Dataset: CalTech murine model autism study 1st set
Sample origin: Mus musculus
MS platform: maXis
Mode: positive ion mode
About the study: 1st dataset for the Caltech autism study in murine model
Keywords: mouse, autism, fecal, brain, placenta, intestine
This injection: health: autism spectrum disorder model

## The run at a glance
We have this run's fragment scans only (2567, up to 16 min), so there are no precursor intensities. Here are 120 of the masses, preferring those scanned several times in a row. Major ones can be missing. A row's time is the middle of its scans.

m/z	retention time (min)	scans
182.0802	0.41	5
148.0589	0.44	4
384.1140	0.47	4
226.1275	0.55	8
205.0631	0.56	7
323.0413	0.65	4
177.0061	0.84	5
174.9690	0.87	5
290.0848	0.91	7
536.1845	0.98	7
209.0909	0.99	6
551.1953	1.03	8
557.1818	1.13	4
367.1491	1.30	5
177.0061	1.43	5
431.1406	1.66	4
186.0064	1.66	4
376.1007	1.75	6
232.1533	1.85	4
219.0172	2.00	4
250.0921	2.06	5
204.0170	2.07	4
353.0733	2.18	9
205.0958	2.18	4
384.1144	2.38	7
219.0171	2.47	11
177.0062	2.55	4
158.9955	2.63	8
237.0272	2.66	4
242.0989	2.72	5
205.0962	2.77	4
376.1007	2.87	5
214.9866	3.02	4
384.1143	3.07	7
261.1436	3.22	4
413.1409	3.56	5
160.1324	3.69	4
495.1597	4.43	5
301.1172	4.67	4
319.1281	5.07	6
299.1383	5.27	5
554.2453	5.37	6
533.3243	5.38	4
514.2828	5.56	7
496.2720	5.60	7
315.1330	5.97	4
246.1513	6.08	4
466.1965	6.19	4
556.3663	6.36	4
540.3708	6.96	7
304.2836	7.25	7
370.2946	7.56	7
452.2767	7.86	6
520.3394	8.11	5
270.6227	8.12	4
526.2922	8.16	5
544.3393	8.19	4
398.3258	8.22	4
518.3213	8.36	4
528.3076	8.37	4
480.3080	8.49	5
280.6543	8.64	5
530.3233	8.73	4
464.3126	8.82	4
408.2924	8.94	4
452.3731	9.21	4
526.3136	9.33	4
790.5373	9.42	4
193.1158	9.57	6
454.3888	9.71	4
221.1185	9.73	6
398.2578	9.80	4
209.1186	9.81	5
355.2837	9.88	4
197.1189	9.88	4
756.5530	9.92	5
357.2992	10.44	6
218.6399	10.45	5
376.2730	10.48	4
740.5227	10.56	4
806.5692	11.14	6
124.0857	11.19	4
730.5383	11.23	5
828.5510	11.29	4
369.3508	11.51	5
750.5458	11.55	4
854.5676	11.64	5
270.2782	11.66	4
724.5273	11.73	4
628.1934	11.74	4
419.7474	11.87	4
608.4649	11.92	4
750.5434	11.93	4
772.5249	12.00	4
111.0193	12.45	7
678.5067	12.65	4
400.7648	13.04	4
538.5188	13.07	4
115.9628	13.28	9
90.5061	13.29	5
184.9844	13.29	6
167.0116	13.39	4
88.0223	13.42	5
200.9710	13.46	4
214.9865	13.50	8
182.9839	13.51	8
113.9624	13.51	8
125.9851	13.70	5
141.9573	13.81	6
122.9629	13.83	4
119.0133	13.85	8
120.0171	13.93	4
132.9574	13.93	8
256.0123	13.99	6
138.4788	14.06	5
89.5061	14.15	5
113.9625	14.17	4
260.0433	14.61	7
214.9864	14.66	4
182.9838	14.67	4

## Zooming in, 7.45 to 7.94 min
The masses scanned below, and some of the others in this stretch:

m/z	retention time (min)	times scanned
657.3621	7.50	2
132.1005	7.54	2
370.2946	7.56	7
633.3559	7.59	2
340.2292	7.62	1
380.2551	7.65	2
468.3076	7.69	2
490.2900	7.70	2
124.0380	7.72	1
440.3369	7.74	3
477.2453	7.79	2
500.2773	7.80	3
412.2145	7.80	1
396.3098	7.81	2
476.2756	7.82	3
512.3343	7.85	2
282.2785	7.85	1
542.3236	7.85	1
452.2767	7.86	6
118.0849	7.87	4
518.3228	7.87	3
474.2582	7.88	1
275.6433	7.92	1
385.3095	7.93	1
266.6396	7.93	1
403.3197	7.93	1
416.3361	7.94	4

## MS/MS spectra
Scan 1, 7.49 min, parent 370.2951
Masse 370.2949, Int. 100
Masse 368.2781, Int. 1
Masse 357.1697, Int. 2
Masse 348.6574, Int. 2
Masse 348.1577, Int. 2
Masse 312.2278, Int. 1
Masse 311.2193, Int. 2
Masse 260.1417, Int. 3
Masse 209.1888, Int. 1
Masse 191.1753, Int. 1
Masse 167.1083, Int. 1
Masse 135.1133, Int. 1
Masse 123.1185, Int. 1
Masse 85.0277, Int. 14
Ion formula C21H40NO4+; adduct and structure open. Confidence 0.99.
Peak formulas, by exact mass: 370.2949 precursor; 311.2193 C18H31O4+ (loss of C3H9N); 209.1888 C14H25O+; 85.0277 C4H5O2+

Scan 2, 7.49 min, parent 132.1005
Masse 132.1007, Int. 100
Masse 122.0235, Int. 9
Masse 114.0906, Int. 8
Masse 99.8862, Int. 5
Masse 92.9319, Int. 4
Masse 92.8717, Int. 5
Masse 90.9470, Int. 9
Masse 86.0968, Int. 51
Likely formula C6H13NO2 ([M+H]+, ion C6H14NO2+). Confidence 0.83. Likely class: Carboxylic acids and derivatives.
Structure candidates for C6H13NO2 [M+H]+, most likely first: Isoleucine, CCC(C)C(N)C(=O)O (16%); Leucine, CC(C)CC(N)C(=O)O (5%); none of these (79%)
Peak formulas, by exact mass: 132.1007 precursor; 114.0906 C6H12NO+ (loss of H2O); 86.0968 C5H12N+ (loss of CH2O2)

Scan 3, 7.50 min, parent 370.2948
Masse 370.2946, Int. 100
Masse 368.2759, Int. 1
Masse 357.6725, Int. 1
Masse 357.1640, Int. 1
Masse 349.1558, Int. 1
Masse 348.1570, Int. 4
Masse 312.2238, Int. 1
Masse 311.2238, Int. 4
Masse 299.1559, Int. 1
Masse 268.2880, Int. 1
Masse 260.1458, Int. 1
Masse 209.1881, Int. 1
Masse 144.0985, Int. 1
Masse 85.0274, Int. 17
Ion formula probably C21H40NO4+. This scan alone may not settle the call. Confidence 0.79.
Peak formulas, by exact mass: 370.2946 precursor; 209.1881 C14H25O+; 85.0274 C4H5O2+

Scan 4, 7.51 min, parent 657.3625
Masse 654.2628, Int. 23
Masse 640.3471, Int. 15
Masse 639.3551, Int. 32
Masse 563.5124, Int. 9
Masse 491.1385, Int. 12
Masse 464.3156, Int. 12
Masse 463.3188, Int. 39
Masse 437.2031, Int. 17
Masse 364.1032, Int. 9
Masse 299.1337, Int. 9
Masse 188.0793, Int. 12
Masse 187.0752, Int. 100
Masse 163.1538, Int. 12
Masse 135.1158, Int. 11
Fragments with one fitting formula: 163.1538 C6H19N4O+, 135.1158 C10H15+.

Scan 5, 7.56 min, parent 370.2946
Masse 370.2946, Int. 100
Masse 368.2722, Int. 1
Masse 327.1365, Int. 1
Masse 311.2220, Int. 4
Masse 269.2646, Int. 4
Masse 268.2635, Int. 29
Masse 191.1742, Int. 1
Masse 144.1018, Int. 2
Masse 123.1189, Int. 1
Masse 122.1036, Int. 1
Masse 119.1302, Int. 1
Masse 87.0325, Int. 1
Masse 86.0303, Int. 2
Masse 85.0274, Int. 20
acylcarnitine; CAR 14:1; C21H39NO4; [M+H]+. The chain is known only by its carbons and double bonds.
Peak formulas, by exact mass: 370.2946 precursor; 311.2220 C18H31O4+ (loss of C3H9N); 268.2635 C17H34NO+; 144.1018 C7H14NO2+; 85.0274 C4H5O2+

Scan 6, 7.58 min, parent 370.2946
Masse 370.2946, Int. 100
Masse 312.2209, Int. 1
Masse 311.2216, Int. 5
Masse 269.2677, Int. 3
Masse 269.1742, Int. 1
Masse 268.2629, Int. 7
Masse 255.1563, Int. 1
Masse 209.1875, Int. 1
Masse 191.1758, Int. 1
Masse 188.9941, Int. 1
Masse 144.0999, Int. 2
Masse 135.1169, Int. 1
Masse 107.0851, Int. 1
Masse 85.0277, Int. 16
Level 3: CAR 14:1 | C21H39NO4 | [M+H]+.
Peak formulas, by exact mass: 370.2946 precursor; 311.2216 C18H31O4+ (loss of C3H9N); 269.1742 C15H25O4+; 268.2629 C17H34NO+; 255.1563 C14H23O4+; 209.1875 C14H25O+; 144.0999 C7H14NO2+; 135.1169 C10H15+; 107.0851 C8H11+; 85.0277 C4H5O2+

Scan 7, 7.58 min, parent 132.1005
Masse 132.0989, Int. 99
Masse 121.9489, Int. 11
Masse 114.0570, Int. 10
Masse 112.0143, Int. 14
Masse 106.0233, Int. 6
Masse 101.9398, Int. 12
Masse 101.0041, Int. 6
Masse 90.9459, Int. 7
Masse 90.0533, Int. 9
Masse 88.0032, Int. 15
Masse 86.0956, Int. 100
Precursor loses CH2O2 to 86.0956. Fragments with one fitting formula: 90.0533 C3H8NO2+, 86.0956 C5H12N+.

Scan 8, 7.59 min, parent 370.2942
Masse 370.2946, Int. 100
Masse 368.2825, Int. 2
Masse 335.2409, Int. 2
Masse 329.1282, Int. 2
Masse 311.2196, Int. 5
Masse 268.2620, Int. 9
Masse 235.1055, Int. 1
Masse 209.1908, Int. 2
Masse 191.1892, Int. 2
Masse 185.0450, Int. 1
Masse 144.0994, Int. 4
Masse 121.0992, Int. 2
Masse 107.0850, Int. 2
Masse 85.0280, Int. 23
Ion formula C21H40NO4+; adduct and structure open. Confidence 0.99.
Peak formulas, by exact mass: 370.2946 precursor; 311.2196 C18H31O4+ (loss of C3H9N); 268.2620 C17H34NO+; 107.0850 C8H11+; 85.0280 C4H5O2+

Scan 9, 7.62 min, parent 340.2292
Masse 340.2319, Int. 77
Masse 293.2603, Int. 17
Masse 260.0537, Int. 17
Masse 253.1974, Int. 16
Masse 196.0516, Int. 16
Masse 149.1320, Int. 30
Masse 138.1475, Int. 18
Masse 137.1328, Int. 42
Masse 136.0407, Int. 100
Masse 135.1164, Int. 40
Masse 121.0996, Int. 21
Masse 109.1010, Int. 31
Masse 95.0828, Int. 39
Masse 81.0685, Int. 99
Fragments with one fitting formula: 149.1320 C11H17+, 135.1164 C10H15+, 109.1010 C8H13+.

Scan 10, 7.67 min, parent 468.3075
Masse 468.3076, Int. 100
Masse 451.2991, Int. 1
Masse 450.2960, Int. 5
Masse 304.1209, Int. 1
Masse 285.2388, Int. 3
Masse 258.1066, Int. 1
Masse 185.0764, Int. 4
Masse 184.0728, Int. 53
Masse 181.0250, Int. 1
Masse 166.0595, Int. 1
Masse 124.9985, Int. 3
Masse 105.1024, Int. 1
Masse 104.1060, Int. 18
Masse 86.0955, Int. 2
[M+H]+ of LPC 14:0, C22H46NO7P (rule-based lipid annotation).
Peak formulas, by exact mass: 468.3076 precursor; 450.2960 C22H45NO6P+ (loss of H2O); 285.2388 C17H33O3+; 184.0728 C5H15NO4P+; 124.9985 C2H6O4P+; 104.1060 C5H14NO+

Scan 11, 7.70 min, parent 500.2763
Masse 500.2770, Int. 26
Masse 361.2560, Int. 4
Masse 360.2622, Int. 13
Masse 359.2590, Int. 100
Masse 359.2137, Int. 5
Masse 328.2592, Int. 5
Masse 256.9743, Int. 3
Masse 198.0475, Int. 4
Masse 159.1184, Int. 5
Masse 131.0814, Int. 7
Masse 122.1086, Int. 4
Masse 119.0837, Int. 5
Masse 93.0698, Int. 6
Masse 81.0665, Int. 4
Level 3: LPE 20:5 | C25H42NO7P | [M+H]+.
Peak formulas, by exact mass: 500.2770 precursor; 119.0837 C9H11+; 93.0698 C7H9+

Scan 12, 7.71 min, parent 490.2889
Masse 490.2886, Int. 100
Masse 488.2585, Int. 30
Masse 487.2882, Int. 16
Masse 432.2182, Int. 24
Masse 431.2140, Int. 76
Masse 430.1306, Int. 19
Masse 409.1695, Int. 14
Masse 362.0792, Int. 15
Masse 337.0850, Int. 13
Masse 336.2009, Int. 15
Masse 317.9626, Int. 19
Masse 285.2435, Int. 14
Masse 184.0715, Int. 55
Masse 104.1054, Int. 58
Elutes with scan 10, and the two masses fit one molecule, C22H46NO7P, as [M+H]+ there and [M+Na]+ here. Likely the lipid LPC 14:0 (C22H46NO7P, [M+Na]+).

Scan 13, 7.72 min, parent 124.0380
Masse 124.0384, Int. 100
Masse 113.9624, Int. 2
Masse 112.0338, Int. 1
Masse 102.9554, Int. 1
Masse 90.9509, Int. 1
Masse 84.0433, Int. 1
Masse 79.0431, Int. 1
Ion formula probably C6H6NO2+. This scan alone may not settle the call.

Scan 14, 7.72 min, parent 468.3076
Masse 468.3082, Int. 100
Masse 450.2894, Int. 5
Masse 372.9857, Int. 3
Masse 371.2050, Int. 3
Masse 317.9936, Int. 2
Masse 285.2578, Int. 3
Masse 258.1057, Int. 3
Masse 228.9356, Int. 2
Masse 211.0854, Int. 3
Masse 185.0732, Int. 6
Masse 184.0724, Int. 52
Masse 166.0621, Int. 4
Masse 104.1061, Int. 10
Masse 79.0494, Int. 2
lysophosphatidylcholine; LPC 14:0; C22H46NO7P; [M+H]+. Branching and the place of the chain on the backbone are not determined.
Peak formulas, by exact mass: 468.3082 precursor; 285.2578 C21H33+; 184.0724 C5H15NO4P+; 166.0621 C5H13NO3P+; 104.1061 C5H14NO+

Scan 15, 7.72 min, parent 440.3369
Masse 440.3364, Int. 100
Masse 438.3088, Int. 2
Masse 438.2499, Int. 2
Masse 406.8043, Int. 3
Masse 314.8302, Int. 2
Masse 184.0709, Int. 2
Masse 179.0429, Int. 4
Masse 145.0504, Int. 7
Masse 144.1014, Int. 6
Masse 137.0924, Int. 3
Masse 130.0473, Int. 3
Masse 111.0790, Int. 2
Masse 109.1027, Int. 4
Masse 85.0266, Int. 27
acylcarnitine; CAR 18:2;O; C25H45NO5; [M+H]+.
Peak formulas, by exact mass: 440.3364 precursor; 145.0504 C9H7NO+•; 144.1014 C7H14NO2+; 111.0790 C7H11O+

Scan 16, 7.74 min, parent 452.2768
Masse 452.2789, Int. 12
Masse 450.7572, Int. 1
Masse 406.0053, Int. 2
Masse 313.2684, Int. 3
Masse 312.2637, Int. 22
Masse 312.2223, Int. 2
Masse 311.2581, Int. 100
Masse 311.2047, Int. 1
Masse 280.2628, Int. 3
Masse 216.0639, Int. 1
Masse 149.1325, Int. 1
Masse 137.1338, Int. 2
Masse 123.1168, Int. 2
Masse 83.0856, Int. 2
lysophosphatidylethanolamine; LPE 16:1; C21H42NO7P; [M+H]+.
Peak formulas, by exact mass: 452.2789 precursor; 311.2581 C19H35O3+

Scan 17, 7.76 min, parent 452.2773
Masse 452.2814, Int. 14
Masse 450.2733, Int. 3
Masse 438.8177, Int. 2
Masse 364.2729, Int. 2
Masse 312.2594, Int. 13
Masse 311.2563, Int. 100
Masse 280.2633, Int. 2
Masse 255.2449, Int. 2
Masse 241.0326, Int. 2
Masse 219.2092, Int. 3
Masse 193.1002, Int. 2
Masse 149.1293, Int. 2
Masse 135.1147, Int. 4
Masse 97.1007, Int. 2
Fragments are those of a lysophosphatidylethanolamine. Mass fits LPE 16:1, C21H42NO7P, as [M+H]+.
Peak formulas, by exact mass: 311.2563 C19H35O3+

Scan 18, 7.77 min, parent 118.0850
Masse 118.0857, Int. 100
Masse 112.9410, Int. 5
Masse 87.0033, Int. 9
Ion formula probably C5H12NO2+. This scan alone may not settle the call.

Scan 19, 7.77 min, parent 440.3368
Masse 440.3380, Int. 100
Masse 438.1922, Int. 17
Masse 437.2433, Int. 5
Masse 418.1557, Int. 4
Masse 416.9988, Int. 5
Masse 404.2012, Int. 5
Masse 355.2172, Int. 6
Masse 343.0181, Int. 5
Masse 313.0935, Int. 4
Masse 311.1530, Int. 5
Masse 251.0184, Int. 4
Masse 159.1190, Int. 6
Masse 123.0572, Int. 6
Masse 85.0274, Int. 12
Fragments with one fitting formula: 85.0274 C4H5O2+.

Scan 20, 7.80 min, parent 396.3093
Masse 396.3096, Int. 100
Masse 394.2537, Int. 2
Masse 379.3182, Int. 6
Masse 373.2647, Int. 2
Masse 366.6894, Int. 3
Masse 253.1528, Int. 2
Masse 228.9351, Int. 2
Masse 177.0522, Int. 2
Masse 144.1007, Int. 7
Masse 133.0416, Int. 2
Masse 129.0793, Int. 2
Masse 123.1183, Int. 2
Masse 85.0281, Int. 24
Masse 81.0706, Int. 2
Ion formula probably C23H42NO4+. Confidence 0.88. Likely class: Fatty Acyls.
Peak formulas, by exact mass: 396.3096 precursor; 177.0522 C10H9O3+; 144.1007 C7H14NO2+; 85.0281 C4H5O2+

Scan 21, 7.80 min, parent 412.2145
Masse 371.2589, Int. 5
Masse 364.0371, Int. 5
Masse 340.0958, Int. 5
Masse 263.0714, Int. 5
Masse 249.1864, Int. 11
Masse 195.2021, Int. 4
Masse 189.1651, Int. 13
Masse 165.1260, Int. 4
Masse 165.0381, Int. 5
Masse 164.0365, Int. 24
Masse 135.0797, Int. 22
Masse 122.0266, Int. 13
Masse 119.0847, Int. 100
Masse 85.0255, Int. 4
Candidate ion formulas, none certain: C21H34NO5S+, score 0.51. Top candidate: [M+H]+ of C21H33NO5S. Assuming C21H34NO5S+: assigned ions: 249.1864 C13H29O2S+, 189.1651 C11H25S+, 165.1260 C11H17O+, 164.0365 C5H10NO3S+, 135.0797 C9H11O+, 122.0266 C3H8NO2S+, 119.0847 C9H11+.

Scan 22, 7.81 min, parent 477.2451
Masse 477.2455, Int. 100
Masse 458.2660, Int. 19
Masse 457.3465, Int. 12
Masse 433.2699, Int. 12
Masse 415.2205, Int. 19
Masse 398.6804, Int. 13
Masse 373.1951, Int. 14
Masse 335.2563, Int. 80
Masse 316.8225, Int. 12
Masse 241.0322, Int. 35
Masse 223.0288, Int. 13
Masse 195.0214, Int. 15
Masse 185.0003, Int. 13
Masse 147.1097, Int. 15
Not annotated.

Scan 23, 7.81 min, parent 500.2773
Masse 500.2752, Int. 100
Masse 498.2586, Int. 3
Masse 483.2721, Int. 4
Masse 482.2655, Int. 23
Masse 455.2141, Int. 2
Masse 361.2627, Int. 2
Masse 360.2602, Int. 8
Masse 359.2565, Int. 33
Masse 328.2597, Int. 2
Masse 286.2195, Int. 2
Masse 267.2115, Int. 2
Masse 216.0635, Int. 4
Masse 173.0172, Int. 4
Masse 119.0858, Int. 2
Level 3: LPE 20:5 | C25H42NO7P | [M+H]+.
Peak formulas, by exact mass: 500.2752 precursor; 483.2721 C25H42NO6P+•; 482.2655 C25H41NO6P+ (loss of H2O); 455.2141 C23H36O7P+ (loss of C2H7N); 359.2565 C23H35O3+; 328.2597 C22H34NO+; 216.0635 C12H10NO3+; 119.0858 C9H11+

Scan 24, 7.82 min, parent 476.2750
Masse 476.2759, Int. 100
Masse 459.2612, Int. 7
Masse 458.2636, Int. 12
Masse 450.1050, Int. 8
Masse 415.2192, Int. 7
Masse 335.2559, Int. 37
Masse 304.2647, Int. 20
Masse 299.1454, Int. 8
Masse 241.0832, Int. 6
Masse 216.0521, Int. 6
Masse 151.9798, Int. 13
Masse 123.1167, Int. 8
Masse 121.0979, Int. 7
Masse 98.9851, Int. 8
Fragments are those of a lysophosphatidylethanolamine. Mass fits LPE 18:3, C23H42NO7P, as [M+H]+.
Peak formulas, by exact mass: 476.2759 precursor; 458.2636 C23H41NO6P+ (loss of H2O); 415.2192 C21H36O6P+ (loss of C2H7NO); 335.2559 C21H35O3+; 216.0521 C9H13O4P+•; 123.1167 C9H15+

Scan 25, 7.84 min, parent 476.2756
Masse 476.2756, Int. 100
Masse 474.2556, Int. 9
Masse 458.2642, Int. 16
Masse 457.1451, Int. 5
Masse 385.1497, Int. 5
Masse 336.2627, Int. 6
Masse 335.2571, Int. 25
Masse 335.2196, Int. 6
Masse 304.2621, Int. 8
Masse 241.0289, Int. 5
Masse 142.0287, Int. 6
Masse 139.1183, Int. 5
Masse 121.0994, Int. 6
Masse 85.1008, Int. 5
Level 3: LPE 18:3 | C23H42NO7P | [M+H]+.
Peak formulas, by exact mass: 476.2756 precursor; 458.2642 C23H41NO6P+ (loss of H2O); 335.2571 C21H35O3+; 335.2196 C20H31O4+; 304.2621 C20H34NO+; 121.0994 C9H13+; 85.1008 C6H13+

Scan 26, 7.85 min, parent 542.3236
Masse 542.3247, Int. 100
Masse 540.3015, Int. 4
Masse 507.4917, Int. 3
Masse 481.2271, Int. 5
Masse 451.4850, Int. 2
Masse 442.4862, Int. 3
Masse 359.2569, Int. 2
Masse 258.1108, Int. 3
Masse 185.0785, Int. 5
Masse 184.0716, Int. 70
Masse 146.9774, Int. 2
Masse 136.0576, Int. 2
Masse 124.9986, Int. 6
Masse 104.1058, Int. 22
Likely the lipid LPC 20:5 (C28H48NO7P, [M+H]+). Confidence 0.80.
Peak formulas, by exact mass: 542.3247 precursor; 258.1108 C15H16NO3+; 185.0785 C9H13O4+; 184.0716 C5H15NO4P+; 124.9986 C2H6O4P+; 104.1058 C5H14NO+

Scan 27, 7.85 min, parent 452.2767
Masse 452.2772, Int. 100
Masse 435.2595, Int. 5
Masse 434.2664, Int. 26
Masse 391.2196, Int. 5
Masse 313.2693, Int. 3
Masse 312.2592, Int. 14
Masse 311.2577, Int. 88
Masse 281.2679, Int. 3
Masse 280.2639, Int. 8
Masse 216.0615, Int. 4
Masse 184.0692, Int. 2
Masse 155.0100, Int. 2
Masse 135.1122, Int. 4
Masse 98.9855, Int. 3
Fragments are those of a lysophosphatidylethanolamine. Mass fits LPE 16:1, C21H42NO7P, as [M+H]+.
Peak formulas, by exact mass: 452.2772 precursor; 434.2664 C21H41NO6P+ (loss of H2O); 391.2196 C19H36O6P+ (loss of C2H7NO); 311.2577 C19H35O3+; 216.0615 C5H15NO6P+

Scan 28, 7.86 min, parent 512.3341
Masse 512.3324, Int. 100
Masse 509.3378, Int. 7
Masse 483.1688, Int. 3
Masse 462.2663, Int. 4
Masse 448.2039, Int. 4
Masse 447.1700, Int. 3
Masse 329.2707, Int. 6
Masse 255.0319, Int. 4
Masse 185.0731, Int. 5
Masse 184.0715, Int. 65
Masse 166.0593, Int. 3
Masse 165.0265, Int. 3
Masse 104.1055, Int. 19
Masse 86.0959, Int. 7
Likely formula C24H50NO8P ([M+H]+, ion C24H51NO8P+). Confidence 0.77. Likely class: Glycerophospholipids.
Structure candidates, most likely first: CCCCCCCCOCC(COP(=O)([O-])OCC[N+](C)(C)C)OCCCCCCCC(=O)O as [M+H]+ (in silico) (6%); CCCCCCCCCCCCCCCC(=O)OC(COO)COP(=O)(O)OCC[N+](C)(C)C as [M]+ (5%); CCCCCCCCCCCCCCCC(=O)OCC(COP(=O)(O)OCC[N+](C)(C)C)OO as [M]+ (3%); none of these (86%)
Peak formulas, by exact mass: 512.3324 precursor; 184.0715 C5H15NO4P+; 104.1055 C5H14NO+; 86.0959 C5H12N+

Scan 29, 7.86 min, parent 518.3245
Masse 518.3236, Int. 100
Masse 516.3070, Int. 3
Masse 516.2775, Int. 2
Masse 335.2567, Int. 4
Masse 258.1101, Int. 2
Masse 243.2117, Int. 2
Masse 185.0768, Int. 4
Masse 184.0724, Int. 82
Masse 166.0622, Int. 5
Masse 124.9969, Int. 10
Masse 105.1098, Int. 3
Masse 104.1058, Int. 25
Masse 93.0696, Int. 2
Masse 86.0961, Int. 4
Level 3: LPC 18:3 | C26H48NO7P | [M+H]+.
Peak formulas, by exact mass: 518.3236 precursor; 335.2567 C21H35O3+; 184.0724 C5H15NO4P+; 166.0622 C5H13NO3P+; 104.1058 C5H14NO+; 86.0961 C5H12N+

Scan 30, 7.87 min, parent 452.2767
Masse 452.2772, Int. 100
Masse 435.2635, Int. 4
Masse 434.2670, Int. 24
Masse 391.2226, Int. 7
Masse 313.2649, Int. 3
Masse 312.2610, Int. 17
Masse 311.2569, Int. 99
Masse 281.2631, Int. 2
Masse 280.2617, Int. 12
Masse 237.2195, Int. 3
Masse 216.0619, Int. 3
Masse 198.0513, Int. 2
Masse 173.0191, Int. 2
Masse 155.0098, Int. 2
LPE 16:1, C21H42NO7P, [M+H]+; lysophosphatidylethanolamine by its class-specific fragments. Double-bond position and branching are not determined.
Peak formulas, by exact mass: 452.2772 precursor; 391.2226 C19H36O6P+ (loss of C2H7NO); 311.2569 C19H35O3+; 280.2617 C18H34NO+

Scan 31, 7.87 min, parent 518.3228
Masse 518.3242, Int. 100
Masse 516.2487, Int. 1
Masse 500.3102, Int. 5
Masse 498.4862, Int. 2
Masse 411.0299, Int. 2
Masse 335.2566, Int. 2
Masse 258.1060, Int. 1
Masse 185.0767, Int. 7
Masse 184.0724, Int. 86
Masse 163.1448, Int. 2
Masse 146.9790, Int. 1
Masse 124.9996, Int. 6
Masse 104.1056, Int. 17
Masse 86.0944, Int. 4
Lipid: LPC 18:3 (C26H48NO7P, [M+H]+).
Peak formulas, by exact mass: 518.3242 precursor; 500.3102 C26H47NO6P+ (loss of H2O); 184.0724 C5H15NO4P+; 124.9996 C2H6O4P+; 104.1056 C5H14NO+

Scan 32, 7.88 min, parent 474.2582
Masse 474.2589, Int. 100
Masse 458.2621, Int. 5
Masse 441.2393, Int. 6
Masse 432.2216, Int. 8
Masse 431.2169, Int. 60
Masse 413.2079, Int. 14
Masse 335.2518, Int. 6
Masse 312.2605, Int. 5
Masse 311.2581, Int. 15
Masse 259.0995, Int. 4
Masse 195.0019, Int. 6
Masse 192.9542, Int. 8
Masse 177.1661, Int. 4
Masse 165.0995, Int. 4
Appears at about the same time as scan 16, and together they fit one molecule, C21H42NO7P, as [M+H]+ there and [M+Na]+ here. Likely the lipid LPE 16:1 (C21H42NO7P, [M+Na]+). Confidence 0.74.
Peak formulas, by exact mass: 474.2589 precursor; 431.2169 C19H37NaO7P+ (loss of C2H5N); 335.2518 C19H36NaO3+; 311.2581 C19H35O3+; 195.0019 C3H9NaO6P+

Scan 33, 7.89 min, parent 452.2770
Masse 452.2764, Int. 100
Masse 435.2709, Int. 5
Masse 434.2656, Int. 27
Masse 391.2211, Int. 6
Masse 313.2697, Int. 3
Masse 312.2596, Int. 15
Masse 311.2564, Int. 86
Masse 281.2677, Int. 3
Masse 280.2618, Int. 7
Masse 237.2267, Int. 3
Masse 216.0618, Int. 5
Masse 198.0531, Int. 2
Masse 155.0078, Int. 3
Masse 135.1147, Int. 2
Level 3: LPE 16:1 | C21H42NO7P | [M+H]+.
Peak formulas, by exact mass: 452.2764 precursor; 434.2656 C21H41NO6P+ (loss of H2O); 391.2211 C19H36O6P+ (loss of C2H7NO); 311.2564 C19H35O3+; 280.2618 C18H34NO+; 216.0618 C5H15NO6P+

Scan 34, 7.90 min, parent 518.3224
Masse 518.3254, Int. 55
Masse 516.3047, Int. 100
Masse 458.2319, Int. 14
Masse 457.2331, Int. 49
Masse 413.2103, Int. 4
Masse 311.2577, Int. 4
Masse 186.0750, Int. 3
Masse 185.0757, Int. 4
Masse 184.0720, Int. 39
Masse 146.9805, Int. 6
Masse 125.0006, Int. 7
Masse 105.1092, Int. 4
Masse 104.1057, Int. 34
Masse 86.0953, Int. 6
Fragments with one fitting formula: 104.1057 C5H14NO+, 86.0953 C5H12N+.

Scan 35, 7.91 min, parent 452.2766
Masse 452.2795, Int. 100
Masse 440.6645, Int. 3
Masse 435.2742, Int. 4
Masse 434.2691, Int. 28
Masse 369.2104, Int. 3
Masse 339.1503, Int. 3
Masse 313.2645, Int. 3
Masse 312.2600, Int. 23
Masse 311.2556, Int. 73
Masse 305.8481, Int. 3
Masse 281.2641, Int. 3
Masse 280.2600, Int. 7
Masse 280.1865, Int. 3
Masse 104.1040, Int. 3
Lipid: LPE 16:1 (C21H42NO7P, [M+H]+).
Peak formulas, by exact mass: 452.2795 precursor; 311.2556 C19H35O3+; 280.2600 C18H34NO+

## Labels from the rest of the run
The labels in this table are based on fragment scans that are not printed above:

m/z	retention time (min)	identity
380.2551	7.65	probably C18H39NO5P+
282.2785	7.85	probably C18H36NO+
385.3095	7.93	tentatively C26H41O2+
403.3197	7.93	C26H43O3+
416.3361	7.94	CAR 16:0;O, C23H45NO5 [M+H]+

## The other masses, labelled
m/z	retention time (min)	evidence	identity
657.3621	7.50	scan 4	unassigned
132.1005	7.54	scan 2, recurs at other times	probably C6H13NO2 [M+H]+ (perhaps background, or a peak's tail)
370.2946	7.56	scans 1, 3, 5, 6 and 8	CAR 14:1, C21H39NO4 [M+H]+
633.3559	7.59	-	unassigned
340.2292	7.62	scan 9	unassigned
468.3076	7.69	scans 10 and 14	LPC 14:0, C22H46NO7P [M+H]+
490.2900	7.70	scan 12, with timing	probably [M+Na]+ of the molecule that gives 468.3076 (LPC 14:0)
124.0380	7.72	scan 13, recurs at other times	tentatively C6H6NO2+ (perhaps background, or a peak's tail)
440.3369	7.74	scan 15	CAR 18:2;O, C25H45NO5 [M+H]+
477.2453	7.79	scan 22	unassigned
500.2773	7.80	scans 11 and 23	LPE 20:5, C25H42NO7P [M+H]+
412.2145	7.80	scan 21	unassigned
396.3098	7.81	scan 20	tentatively C23H42NO4+
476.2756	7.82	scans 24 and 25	LPE 18:3, C23H42NO7P [M+H]+
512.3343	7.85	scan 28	probably C24H50NO8P [M+H]+
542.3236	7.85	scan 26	likely LPC 20:5, C28H48NO7P [M+H]+
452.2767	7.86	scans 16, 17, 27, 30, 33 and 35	LPE 16:1, C21H42NO7P [M+H]+
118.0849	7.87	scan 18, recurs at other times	tentatively C5H12NO2+ (perhaps background, or a peak's tail)
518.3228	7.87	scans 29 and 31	LPC 18:3, C26H48NO7P [M+H]+
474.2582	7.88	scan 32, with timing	probably [M+Na]+ of the molecule that gives 452.2767 (LPE 16:1)
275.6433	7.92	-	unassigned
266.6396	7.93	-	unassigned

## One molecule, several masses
- At 7.69 min, 2 masses probably come from one molecule, LPC 14:0 (C22H46NO7P): 468.3076 [M+H]+ and 490.2900 [M+Na]+.
- At 7.86 min, 2 masses probably come from one molecule, LPE 16:1 (C21H42NO7P): 452.2767 [M+H]+ and 474.2582 [M+Na]+.